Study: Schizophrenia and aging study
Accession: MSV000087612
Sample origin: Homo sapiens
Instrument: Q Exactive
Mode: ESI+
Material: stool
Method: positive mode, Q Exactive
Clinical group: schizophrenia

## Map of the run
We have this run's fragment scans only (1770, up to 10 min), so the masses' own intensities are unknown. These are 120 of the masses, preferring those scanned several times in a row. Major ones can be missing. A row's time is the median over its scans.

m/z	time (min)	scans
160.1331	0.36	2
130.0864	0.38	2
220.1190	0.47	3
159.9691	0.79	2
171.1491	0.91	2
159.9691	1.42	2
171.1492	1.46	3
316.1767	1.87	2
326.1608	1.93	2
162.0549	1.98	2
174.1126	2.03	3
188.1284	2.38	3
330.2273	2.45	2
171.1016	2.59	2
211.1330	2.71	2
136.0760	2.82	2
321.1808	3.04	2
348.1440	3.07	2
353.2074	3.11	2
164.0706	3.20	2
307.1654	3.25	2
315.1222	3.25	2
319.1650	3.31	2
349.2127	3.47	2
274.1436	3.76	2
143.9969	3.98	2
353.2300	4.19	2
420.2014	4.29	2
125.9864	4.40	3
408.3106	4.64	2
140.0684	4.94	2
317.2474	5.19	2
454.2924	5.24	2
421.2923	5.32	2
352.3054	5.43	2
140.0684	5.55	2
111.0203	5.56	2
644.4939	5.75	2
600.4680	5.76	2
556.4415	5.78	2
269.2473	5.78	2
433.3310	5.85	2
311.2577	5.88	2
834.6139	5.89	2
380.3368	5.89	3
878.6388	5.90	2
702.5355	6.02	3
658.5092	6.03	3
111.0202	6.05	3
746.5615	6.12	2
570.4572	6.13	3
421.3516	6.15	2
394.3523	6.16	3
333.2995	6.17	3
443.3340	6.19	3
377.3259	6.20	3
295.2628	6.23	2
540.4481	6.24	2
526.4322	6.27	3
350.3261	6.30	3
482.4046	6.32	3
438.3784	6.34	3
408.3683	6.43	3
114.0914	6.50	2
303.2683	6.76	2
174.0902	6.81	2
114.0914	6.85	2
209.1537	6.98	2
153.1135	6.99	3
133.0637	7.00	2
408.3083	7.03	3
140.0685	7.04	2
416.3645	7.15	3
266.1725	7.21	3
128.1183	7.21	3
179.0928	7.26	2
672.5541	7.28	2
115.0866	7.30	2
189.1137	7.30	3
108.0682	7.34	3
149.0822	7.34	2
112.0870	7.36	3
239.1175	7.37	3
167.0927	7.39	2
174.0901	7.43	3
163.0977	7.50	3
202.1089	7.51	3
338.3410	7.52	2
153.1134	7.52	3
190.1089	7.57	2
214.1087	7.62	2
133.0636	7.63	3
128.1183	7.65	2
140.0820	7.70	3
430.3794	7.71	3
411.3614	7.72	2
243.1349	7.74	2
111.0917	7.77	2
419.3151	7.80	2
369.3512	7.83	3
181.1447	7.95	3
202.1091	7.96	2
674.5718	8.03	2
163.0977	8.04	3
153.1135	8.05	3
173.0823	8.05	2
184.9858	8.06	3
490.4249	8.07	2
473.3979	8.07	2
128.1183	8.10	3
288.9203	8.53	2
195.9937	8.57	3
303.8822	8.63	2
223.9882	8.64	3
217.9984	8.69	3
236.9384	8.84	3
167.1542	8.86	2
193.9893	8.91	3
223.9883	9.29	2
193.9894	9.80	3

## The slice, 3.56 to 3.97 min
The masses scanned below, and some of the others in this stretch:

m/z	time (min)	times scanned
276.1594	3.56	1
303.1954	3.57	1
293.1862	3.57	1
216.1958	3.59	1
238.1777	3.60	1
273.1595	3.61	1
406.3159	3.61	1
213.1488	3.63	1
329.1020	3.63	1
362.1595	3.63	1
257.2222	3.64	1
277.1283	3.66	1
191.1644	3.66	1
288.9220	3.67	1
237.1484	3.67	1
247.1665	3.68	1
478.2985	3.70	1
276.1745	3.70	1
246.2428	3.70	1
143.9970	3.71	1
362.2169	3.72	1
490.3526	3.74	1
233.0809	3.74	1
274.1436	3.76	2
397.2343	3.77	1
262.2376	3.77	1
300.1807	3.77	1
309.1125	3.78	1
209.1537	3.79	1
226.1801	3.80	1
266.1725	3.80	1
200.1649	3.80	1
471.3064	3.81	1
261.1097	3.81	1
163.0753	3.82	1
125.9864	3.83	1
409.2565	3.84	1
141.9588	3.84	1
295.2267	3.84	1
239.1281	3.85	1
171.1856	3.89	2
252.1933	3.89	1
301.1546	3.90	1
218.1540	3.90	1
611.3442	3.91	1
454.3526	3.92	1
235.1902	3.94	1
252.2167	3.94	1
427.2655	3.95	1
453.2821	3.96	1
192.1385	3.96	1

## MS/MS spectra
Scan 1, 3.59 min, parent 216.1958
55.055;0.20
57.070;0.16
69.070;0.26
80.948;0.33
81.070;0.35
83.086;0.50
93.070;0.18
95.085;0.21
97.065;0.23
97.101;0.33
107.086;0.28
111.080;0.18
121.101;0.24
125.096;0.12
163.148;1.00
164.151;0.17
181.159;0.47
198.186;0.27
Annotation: Ion formula C12H26NO2+; adduct and structure open. Confidence 1.00.
Peaks:
  m/z 198.186 C12H24NO+ loss of H2O
  m/z 181.159 C12H21O+ loss of H2O + NH3
  m/z 163.148 C12H19+ loss of 2 H2O + NH3
  m/z 121.101 C9H13+
  m/z 111.080 C7H11O+
  m/z 107.086 C8H11+
  m/z 97.101 C7H13+ loss of C5H13NO2
  m/z 97.065 C6H9O+
  m/z 95.085 C7H11+
  m/z 93.070 C7H9+
  m/z 83.086 C6H11+ loss of C6H15NO2
  m/z 81.070 C6H9+
  m/z 69.070 C5H9+ loss of C7H17NO2
  m/z 57.070 C4H9+ loss of C8H17NO2
  m/z 55.055 C4H7+ loss of C8H19NO2

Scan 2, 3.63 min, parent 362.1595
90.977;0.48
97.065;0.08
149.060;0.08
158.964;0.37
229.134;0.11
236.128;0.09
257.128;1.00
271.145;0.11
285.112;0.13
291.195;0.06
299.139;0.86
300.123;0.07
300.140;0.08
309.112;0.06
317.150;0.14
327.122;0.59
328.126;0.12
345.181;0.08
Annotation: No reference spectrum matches. Formula: undetermined. Losses from the precursor: H2O + NH3 to 327.122. Low-mass fragments fit 97.065 C6H9O+.

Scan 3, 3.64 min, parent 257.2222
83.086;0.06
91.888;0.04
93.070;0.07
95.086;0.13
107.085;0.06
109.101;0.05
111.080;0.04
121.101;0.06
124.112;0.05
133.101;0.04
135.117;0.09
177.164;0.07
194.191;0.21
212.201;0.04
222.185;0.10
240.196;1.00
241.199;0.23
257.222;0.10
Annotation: Ion C14H29N2O2+, likely [M+H]+ of C14H28N2O2; structure open. Confidence 0.77. Likely class: Fatty Acyls.
Peaks:
  m/z 257.222 precursor
  m/z 240.196 C14H26NO2+ loss of NH3
  m/z 222.185 C14H24NO+ loss of H2O + NH3
  m/z 212.201 C13H26NO+ loss of CH3NO
  m/z 194.191 C13H24N+ loss of CH5NO2
  m/z 177.164 C13H21+
  m/z 135.117 C10H15+
  m/z 124.112 C8H14N+ loss of C6H15NO2
  m/z 121.101 C9H13+
  m/z 109.101 C8H13+ loss of C6H16N2O2
  m/z 107.085 C8H11+
  m/z 95.086 C7H11+ loss of C7H18N2O2
  m/z 93.070 C7H9+
  m/z 83.086 C6H11+ loss of C8H18N2O2
Candidates, with the chance of each:
  tetradecanediamide, NC(=O)CCCCCCCCCCCCC(N)=O as [M+H]+: 0.44
  13-cyanotridecanoic acid, N#CCCCCCCCCCCCCC(=O)O as [M+NH4]+: 0.07
  none of these: 0.49

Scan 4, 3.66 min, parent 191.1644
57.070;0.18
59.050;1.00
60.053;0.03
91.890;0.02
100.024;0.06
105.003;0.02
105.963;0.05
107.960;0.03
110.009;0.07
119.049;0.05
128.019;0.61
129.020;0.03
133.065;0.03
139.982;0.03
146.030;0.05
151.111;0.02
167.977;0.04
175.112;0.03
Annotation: Ion C10H23O3+, likely [M+H]+ of C10H22O3; structure open. Confidence 0.91. Likely class: Organooxygen compounds.
Peaks:
  m/z 59.050 C3H7O+ loss of C7H16O2
  m/z 57.070 C4H9+ loss of C6H14O3
Candidates for C10H22O3 [M+H]+, with the chance of each:
  1-(1-butoxypropan-2-yloxy)propan-2-ol, CCCCOCC(C)OCC(C)O: 0.27
  2-(2-butoxypropoxy)propan-1-ol, CCCCOC(C)COC(C)CO: 0.05
  3-(3-butoxypropoxy)propan-1-ol, CCCCOCCCOCCCO (in silico): 0.03
  1-(2-butoxypropoxy)propan-2-ol, CCCCOC(C)COCC(C)O: 0.03
  none of these: 0.62

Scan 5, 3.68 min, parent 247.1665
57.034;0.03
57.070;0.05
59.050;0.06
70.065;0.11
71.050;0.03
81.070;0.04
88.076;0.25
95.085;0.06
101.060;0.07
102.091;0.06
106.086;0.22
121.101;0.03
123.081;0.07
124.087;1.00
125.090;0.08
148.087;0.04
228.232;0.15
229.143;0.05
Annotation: Ion formula C12H19N6+; adduct and structure open. Confidence 0.97.
Peaks:
  m/z 148.087 C8H10N3+ loss of C4H9N3
  m/z 124.087 C6H10N3+ loss of C6H9N3
  m/z 95.085 C7H11+ loss of C5H8N6
  m/z 70.065 C4H8N+ loss of C8H11N5
  m/z 57.070 C4H9+ loss of C8H10N6

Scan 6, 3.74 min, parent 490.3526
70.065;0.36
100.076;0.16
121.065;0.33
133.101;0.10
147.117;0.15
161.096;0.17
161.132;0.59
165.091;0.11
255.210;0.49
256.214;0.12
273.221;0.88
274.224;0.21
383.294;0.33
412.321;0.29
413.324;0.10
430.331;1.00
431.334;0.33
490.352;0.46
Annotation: Ion formula C29H48NO5+; adduct and structure open. Confidence 1.00. Likely class: Steroids and steroid derivatives.
Peaks:
  m/z 490.352 precursor
  m/z 430.331 C27H44NO3+ loss of C2H4O2
  m/z 412.321 C27H42NO2+ loss of C2H6O3
  m/z 383.294 C26H39O2+ loss of C3H9NO3
  m/z 273.221 C19H29O+
  m/z 255.210 C19H27+
  m/z 165.091 C10H13O2+
  m/z 161.132 C12H17+
  m/z 161.096 C11H13O+
  m/z 147.117 C11H15+
  m/z 133.101 C10H13+
  m/z 121.065 C8H9O+
  m/z 100.076 C5H10NO+
  m/z 70.065 C4H8N+

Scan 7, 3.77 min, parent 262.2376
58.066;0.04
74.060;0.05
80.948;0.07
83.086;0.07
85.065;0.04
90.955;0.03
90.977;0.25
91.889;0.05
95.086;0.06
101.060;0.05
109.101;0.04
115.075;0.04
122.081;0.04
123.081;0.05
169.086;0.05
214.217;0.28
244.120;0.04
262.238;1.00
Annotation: Ion formula C14H32NO3+; adduct and structure open. Confidence 0.93. Likely class: Organonitrogen compounds. This scan alone may not settle the call.
Peaks:
  m/z 262.238 precursor
  m/z 214.217 C13H28NO+ loss of CH4O2
  m/z 123.081 C8H11O+
  m/z 122.081 C4H12NO3+ loss of C10H20
  m/z 115.075 C6H11O2+
  m/z 109.101 C8H13+
  m/z 101.060 C5H9O2+
  m/z 95.086 C7H11+
  m/z 85.065 C5H9O+
  m/z 83.086 C6H11+
  m/z 74.060 C3H8NO+ loss of C11H24O2
  m/z 58.066 C3H8N+
Candidates for C14H32NO3 [M]+, with the chance of each:
  CCCCCCCCCC[N+](O)(CCO)CCO (in silico): 0.12
  none of these: 0.88

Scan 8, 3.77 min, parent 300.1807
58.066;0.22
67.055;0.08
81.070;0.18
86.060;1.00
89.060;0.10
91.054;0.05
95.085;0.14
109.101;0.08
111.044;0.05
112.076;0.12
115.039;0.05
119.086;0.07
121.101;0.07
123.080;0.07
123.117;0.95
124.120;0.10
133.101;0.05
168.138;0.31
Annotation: Ion formula probably C15H26NO5+. Confidence 0.81.
Peaks:
  m/z 168.138 C10H18NO+ loss of C5H8O4
  m/z 133.101 C10H13+ loss of C5H13NO5
  m/z 123.117 C9H15+ loss of C6H11NO5
  m/z 123.080 C8H11O+ loss of C7H15NO4
  m/z 121.101 C9H13+ loss of C6H13NO5
  m/z 119.086 C9H11+ loss of C6H15NO5
  m/z 115.039 C5H7O3+ loss of C10H19NO2
  m/z 112.076 C6H10NO+ loss of C9H16O4
  m/z 111.044 C6H7O2+ loss of C9H19NO3
  m/z 109.101 C8H13+ loss of C7H13NO5
  m/z 95.085 C7H11+
  m/z 91.054 C7H7+
  m/z 89.060 C4H9O2+
  m/z 86.060 C4H8NO+
  m/z 81.070 C6H9+
  m/z 67.055 C5H7+
  m/z 58.066 C3H8N+

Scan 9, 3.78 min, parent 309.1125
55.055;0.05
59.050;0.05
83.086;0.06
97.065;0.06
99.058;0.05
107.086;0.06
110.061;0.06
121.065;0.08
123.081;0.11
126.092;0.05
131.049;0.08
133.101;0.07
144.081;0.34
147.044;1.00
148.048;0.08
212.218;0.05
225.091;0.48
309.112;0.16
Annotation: [M+H]+ of C19H16O4; best candidate, uncertain: Bisdemethoxycurcumin, O=C(C=Cc1ccc(O)cc1)CC(=O)C=Cc1ccc(O)cc1. Confidence 0.63. Likely class: Diarylheptanoids.
Peaks:
  m/z 309.112 precursor
  m/z 225.091 C15H13O2+ loss of C4H4O2
  m/z 147.044 C9H7O2+ loss of C10H10O2
  m/z 131.049 C9H7O+ loss of C10H10O3
  m/z 123.081 C8H11O+ loss of C11H6O3
  m/z 121.065 C8H9O+ loss of C11H8O3
  m/z 107.086 C8H11+
  m/z 97.065 C6H9O+
  m/z 59.050 C3H7O+
  m/z 55.055 C4H7+
Candidates for C19H16O4 [M+H]+, with the chance of each:
  Bisdemethoxycurcumin, O=C(C=Cc1ccc(O)cc1)CC(=O)C=Cc1ccc(O)cc1: 0.63
  none of these: 0.37

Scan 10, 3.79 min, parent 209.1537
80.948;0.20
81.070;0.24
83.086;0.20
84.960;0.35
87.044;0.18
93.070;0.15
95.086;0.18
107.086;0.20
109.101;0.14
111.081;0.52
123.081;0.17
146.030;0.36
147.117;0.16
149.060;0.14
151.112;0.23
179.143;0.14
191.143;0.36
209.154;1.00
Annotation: Ion C13H21O2+, likely [M+H]+ of C13H20O2; structure open. Confidence 0.92.
Peaks:
  m/z 209.154 precursor
  m/z 191.143 C13H19O+ loss of H2O
  m/z 179.143 C12H19O+ loss of CH2O
  m/z 151.112 C10H15O+ loss of C3H6O
  m/z 147.117 C11H15+ loss of C2H6O2
  m/z 123.081 C8H11O+ loss of C5H10O
  m/z 111.081 C7H11O+ loss of C6H10O
  m/z 109.101 C8H13+ loss of C5H8O2
  m/z 107.086 C8H11+ loss of C5H10O2
  m/z 95.086 C7H11+ loss of C6H10O2
  m/z 93.070 C7H9+ loss of C6H12O2
  m/z 87.044 C4H7O2+ loss of C9H14
  m/z 83.086 C6H11+ loss of C7H10O2
  m/z 81.070 C6H9+ loss of C7H12O2

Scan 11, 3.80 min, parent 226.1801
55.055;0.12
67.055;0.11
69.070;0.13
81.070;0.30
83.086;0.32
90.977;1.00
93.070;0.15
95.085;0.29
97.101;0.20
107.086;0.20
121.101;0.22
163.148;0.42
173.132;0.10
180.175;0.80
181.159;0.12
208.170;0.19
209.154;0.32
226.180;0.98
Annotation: Appears at about the same time as scan 10, and together they fit one molecule, C13H20O2, as [M+H]+ there and [M+NH4]+ here. The ion is then C13H24NO2+.
Peaks:
  m/z 226.180 precursor
  m/z 209.154 C13H21O2+ loss of NH3
  m/z 208.170 C13H22NO+ loss of H2O
  m/z 181.159 C12H21O+ loss of CH3NO
  m/z 180.175 C12H22N+ loss of CH2O2
  m/z 173.132 C13H17+ loss of 2 H2O + NH3
  m/z 163.148 C12H19+ loss of CH5NO2
  m/z 121.101 C9H13+ loss of C4H11NO2
  m/z 107.086 C8H11+ loss of C5H13NO2
  m/z 97.101 C7H13+ loss of C6H11NO2
  m/z 95.085 C7H11+ loss of C6H13NO2
  m/z 93.070 C7H9+ loss of C6H15NO2
  m/z 83.086 C6H11+ loss of C7H13NO2
  m/z 81.070 C6H9+ loss of C7H15NO2
  m/z 69.070 C5H9+ loss of C8H15NO2
  m/z 67.055 C5H7+ loss of C8H17NO2
  m/z 55.055 C4H7+ loss of C9H17NO2

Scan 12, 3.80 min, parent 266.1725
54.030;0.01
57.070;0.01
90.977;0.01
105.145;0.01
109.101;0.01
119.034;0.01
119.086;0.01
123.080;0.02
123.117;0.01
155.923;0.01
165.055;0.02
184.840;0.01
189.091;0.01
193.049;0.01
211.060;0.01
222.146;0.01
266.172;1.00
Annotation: Ion formula probably C13H25NNaO3+. This scan alone may not settle the call.

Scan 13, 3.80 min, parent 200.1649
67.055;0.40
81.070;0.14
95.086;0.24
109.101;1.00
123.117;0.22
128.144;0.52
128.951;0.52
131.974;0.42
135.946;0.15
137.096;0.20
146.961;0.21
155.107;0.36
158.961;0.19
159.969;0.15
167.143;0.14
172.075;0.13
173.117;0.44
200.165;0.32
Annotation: Ion formula probably C11H22NO2+. This spectrum alone may not be enough to confirm it. Confidence 0.70.
Peaks:
  m/z 200.165 precursor
  m/z 155.107 C9H15O2+ loss of C2H7N
  m/z 137.096 C9H13O+
  m/z 123.117 C9H15+ loss of C2H7NO2
  m/z 109.101 C8H13+ loss of C3H9NO2
  m/z 95.086 C7H11+ loss of C4H11NO2
  m/z 81.070 C6H9+ loss of C5H13NO2
  m/z 67.055 C5H7+ loss of C6H15NO2

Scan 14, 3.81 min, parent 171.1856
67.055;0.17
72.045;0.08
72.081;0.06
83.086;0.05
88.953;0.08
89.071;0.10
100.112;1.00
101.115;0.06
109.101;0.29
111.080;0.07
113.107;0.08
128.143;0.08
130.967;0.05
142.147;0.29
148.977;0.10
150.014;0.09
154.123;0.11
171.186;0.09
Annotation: Ion C10H23N2+, likely [M+H]+ of C10H22N2; structure open. Confidence 0.85.
Peaks:
  m/z 171.186 precursor
  m/z 128.143 C8H18N+ loss of C2H5N
  m/z 113.107 C6H13N2+ loss of C4H10
  m/z 100.112 C6H14N+ loss of C4H9N
  m/z 83.086 C6H11+ loss of C4H12N2
  m/z 72.081 C4H10N+ loss of C6H13N
  m/z 67.055 C5H7+

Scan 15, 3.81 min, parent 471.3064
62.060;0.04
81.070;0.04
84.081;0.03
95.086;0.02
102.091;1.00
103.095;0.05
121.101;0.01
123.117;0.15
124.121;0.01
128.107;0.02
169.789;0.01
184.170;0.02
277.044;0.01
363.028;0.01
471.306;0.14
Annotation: Ion formula probably C24H43N2O7+. Confidence 0.80.
Peaks:
  m/z 471.306 precursor
  m/z 123.117 C9H15+
  m/z 102.091 C5H12NO+

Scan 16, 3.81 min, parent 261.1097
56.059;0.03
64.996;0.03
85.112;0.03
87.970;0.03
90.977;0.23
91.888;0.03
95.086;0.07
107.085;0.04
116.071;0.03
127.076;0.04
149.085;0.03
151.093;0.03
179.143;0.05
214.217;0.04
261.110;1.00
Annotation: Ion formula C13H18NaO4+; adduct and structure open. This ion alone may not settle the call.

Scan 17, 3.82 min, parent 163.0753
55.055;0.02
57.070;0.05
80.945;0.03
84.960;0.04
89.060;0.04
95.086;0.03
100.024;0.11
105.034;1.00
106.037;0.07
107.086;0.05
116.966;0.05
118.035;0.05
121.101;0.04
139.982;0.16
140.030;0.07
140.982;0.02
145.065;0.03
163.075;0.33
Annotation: Ion formula C10H11O2+; adduct and structure open. May be an in-source fragment. Confidence 1.00.
Peaks:
  m/z 163.075 precursor
  m/z 107.086 C8H11+ loss of C2O2
  m/z 105.034 C7H5O+ loss of C3H6O

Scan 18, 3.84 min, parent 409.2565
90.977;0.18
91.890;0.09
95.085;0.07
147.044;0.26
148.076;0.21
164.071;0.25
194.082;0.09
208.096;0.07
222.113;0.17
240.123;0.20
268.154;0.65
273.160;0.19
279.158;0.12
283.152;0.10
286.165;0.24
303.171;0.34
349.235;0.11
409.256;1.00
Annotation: Ion formula probably C21H38NaO6+. This ion alone may not settle the call. Some main peaks are unassigned, so the spectrum may be mixed.

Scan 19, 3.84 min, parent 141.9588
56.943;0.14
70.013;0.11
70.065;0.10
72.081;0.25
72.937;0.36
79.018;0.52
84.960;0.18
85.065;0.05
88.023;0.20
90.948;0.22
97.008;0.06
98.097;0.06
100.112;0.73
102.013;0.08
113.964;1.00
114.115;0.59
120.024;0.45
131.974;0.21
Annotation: Likely iron adduct ion: FeC3H4NO2+. This scan alone may not settle the call. Confidence 0.95.

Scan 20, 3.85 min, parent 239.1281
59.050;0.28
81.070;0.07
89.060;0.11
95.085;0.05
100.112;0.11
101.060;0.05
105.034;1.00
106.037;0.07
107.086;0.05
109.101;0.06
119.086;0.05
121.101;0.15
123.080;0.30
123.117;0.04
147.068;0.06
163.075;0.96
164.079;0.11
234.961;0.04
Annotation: Ion C13H19O4+, likely [M+H]+ of C13H18O4; structure open. Confidence 0.94.
Peaks:
  m/z 163.075 C10H11O2+ loss of C3H8O2
  m/z 123.117 C9H15+ loss of C4H4O4
  m/z 123.080 C8H11O+ loss of C5H8O3
  m/z 121.101 C9H13+ loss of C4H6O4
  m/z 119.086 C9H11+ loss of C4H8O4
  m/z 109.101 C8H13+ loss of C5H6O4
  m/z 107.086 C8H11+ loss of C5H8O4
  m/z 105.034 C7H5O+ loss of C6H14O3
  m/z 101.060 C5H9O2+ loss of C8H10O2
  m/z 95.085 C7H11+ loss of C6H8O4
  m/z 89.060 C4H9O2+ loss of C9H10O2
  m/z 81.070 C6H9+ loss of C7H10O4
  m/z 59.050 C3H7O+ loss of C10H12O3
Candidates for C13H18O4 [M+H]+, with the chance of each:
  2-[2-(2-methoxyethoxy)ethoxy]-1-phenylethanone, COCCOCCOCC(=O)c1ccccc1: 0.14
  1-(2-hydroxypropoxy)propan-2-yl benzoate, CC(O)COCC(C)OC(=O)c1ccccc1: 0.09
  none of these: 0.77

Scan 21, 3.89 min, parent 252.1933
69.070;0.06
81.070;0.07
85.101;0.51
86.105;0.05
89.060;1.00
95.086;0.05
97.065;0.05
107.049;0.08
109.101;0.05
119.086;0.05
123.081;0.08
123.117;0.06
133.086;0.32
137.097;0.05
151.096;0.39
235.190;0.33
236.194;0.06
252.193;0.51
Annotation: Ion C13H27NNaO2+, likely [M+Na]+ of C13H27NO2; structure open. This ion alone may not settle the call. Confidence 0.75.
Peaks:
  m/z 252.193 precursor
  m/z 137.097 C9H13O+
  m/z 123.117 C9H15+
  m/z 123.081 C8H11O+
  m/z 119.086 C9H11+
  m/z 109.101 C8H13+
  m/z 97.065 C6H9O+
  m/z 95.086 C7H11+
  m/z 85.101 C6H13+ loss of C7H14NNaO2
  m/z 81.070 C6H9+
  m/z 69.070 C5H9+ loss of C8H18NNaO2

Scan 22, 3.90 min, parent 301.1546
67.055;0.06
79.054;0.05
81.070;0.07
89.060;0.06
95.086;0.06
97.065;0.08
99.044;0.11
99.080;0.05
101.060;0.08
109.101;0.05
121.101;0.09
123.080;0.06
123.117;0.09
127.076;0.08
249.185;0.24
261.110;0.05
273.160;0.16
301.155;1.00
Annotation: Ion formula C17H21N2O3+; adduct and structure open. This scan alone may not settle the call. Confidence 0.92.
Peaks:
  m/z 301.155 precursor
  m/z 273.160 C16H21N2O2+ loss of CO
  m/z 127.076 C7H11O2+ loss of C10H10N2O
  m/z 123.117 C9H15+ loss of C8H6N2O3
  m/z 123.080 C8H11O+ loss of C9H10N2O2
  m/z 121.101 C9H13+ loss of C8H8N2O3
  m/z 109.101 C8H13+ loss of C9H8N2O3
  m/z 101.060 C5H9O2+
  m/z 99.080 C6H11O+
  m/z 99.044 C5H7O2+
  m/z 97.065 C6H9O+
  m/z 95.086 C7H11+
  m/z 81.070 C6H9+
  m/z 79.054 C6H7+
  m/z 67.055 C5H7+

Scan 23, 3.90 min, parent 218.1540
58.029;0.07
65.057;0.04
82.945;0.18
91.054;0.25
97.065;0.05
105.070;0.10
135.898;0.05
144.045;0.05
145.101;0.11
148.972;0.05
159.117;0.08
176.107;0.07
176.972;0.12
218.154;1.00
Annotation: Ion C14H20NO+, likely [M+H]+ of C14H19NO; structure open. Confidence 0.84.
Peaks:
  m/z 218.154 precursor
  m/z 176.107 C11H14NO+ loss of C3H6
  m/z 159.117 C12H15+ loss of C2H5NO
  m/z 145.101 C11H13+ loss of C3H7NO
  m/z 105.070 C8H9+ loss of C6H11NO
  m/z 97.065 C6H9O+ loss of C8H11N
  m/z 91.054 C7H7+ loss of C7H13NO
  m/z 58.029 C2H4NO+ loss of C12H16

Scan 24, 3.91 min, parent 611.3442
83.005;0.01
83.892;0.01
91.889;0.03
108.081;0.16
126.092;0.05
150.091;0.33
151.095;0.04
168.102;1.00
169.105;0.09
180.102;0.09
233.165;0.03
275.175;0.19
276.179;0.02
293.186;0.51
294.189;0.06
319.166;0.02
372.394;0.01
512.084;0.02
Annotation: Ion formula probably C33H47N4O7+. Confidence 0.85. Likely class: Tetrapyrroles and derivatives.
Peaks:
  m/z 293.186 C16H25N2O3+
  m/z 275.175 C16H23N2O2+
  m/z 180.102 C10H14NO2+
  m/z 168.102 C9H14NO2+
  m/z 150.091 C9H12NO+
  m/z 126.092 C7H12NO+
  m/z 108.081 C7H10N+

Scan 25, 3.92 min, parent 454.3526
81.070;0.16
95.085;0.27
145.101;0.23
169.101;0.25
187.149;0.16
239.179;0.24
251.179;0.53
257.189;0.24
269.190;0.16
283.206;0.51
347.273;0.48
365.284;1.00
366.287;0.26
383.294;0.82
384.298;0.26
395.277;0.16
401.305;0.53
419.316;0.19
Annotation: Ion C26H48NO5+, likely [M+NH4]+ of C26H44O5; structure open. Confidence 0.89. Likely class: Steroids and steroid derivatives.
Peaks:
  m/z 419.316 C26H43O4+ loss of H2O + NH3
  m/z 401.305 C26H41O3+ loss of 2 H2O + NH3
  m/z 383.294 C26H39O2+
  m/z 365.284 C26H37O+
  m/z 239.179 C18H23+
  m/z 187.149 C14H19+
  m/z 169.101 C13H13+
  m/z 145.101 C11H13+
  m/z 95.085 C7H11+
  m/z 81.070 C6H9+

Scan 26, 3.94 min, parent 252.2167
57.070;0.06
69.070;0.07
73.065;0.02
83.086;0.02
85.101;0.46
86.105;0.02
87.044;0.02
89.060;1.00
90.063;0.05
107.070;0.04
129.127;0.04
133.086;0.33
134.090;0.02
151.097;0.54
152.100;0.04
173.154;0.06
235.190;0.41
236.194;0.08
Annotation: Ion C12H30NO4+, likely [M+NH4]+ of C12H26O4; structure open. Confidence 0.98. Likely class: Organooxygen compounds.
Peaks:
  m/z 235.190 C12H27O4+ loss of NH3
  m/z 173.154 C10H21O2+
  m/z 151.097 C6H15O4+ loss of C6H15N
  m/z 133.086 C6H13O3+
  m/z 89.060 C4H9O2+
  m/z 85.101 C6H13+
  m/z 69.070 C5H9+
  m/z 57.070 C4H9+
Candidates for C12H26O4 [M+NH4]+, with the chance of each:
  2-[2-(2-hexoxyethoxy)ethoxy]ethanol, CCCCCCOCCOCCOCCO: 0.43
  2-[2-[2-(4-methylpentoxy)ethoxy]ethoxy]ethanol, CC(C)CCCOCCOCCOCCO: 0.16
  none of these: 0.41

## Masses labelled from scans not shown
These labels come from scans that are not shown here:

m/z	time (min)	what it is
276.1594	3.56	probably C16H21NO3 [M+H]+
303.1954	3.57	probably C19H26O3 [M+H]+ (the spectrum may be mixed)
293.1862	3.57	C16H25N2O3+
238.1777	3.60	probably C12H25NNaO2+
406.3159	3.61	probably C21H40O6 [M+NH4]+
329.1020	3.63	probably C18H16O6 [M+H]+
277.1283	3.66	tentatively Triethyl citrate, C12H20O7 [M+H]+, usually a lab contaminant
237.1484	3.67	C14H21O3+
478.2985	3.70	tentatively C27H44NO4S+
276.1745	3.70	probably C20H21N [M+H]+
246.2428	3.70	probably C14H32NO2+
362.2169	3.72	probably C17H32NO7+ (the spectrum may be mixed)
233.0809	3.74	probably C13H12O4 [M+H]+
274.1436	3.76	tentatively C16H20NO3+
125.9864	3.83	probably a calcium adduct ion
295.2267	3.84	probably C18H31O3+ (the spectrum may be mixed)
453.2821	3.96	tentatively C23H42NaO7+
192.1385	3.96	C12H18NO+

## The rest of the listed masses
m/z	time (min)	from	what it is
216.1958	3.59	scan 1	C12H26NO2+
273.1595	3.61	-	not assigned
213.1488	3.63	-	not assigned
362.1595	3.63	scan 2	not assigned
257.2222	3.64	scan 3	probably C14H28N2O2 [M+H]+
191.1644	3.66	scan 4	probably C10H22O3 [M+H]+
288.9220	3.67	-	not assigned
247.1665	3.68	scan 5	C12H19N6+
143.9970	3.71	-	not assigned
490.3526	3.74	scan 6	C29H48NO5+
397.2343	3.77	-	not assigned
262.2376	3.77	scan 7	probably C14H32NO3+
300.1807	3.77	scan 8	tentatively C15H26NO5+
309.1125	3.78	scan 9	tentatively Bisdemethoxycurcumin, C19H16O4 [M+H]+
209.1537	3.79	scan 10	probably C13H20O2 [M+H]+
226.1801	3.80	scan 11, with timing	probably [M+NH4]+ of the molecule that gives 209.1537 (C13H20O2)
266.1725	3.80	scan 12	tentatively C13H25NNaO3+
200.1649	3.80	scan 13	tentatively C11H22NO2+
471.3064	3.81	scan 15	tentatively C24H43N2O7+
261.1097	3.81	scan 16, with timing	probably [M+Na]+ of the molecule that gives 239.1281 (C13H18O4)
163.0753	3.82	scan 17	C10H11O2+
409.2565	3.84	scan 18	tentatively C21H38NaO6+ (the spectrum may be mixed)
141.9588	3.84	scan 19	probably an iron adduct ion
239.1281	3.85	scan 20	probably C13H18O4 [M+H]+
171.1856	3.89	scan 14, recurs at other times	probably C10H22N2 [M+H]+ (perhaps background, or a peak's tail)
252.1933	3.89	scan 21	probably C13H27NO2 [M+Na]+
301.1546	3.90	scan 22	probably C17H21N2O3+
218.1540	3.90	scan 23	probably C14H19NO [M+H]+
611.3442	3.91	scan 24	tentatively C33H47N4O7+
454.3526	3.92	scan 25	probably C26H44O5 [M+NH4]+
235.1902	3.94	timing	probably [M+H]+ of the molecule that gives 252.2167 (C12H26O4)
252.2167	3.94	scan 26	probably C12H26O4 [M+NH4]+
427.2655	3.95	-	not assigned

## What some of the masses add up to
- At 3.79 min, 2 masses probably come from one molecule, C13H20O2: 209.1537 [M+H]+ and 226.1801 [M+NH4]+.
- At 3.85 min, 2 masses probably come from one molecule, C13H18O4: 239.1281 [M+H]+ and 261.1097 [M+Na]+.
- At 3.94 min, 2 masses probably come from one molecule, C12H26O4: 252.2167 [M+NH4]+ and 235.1902 [M+H]+.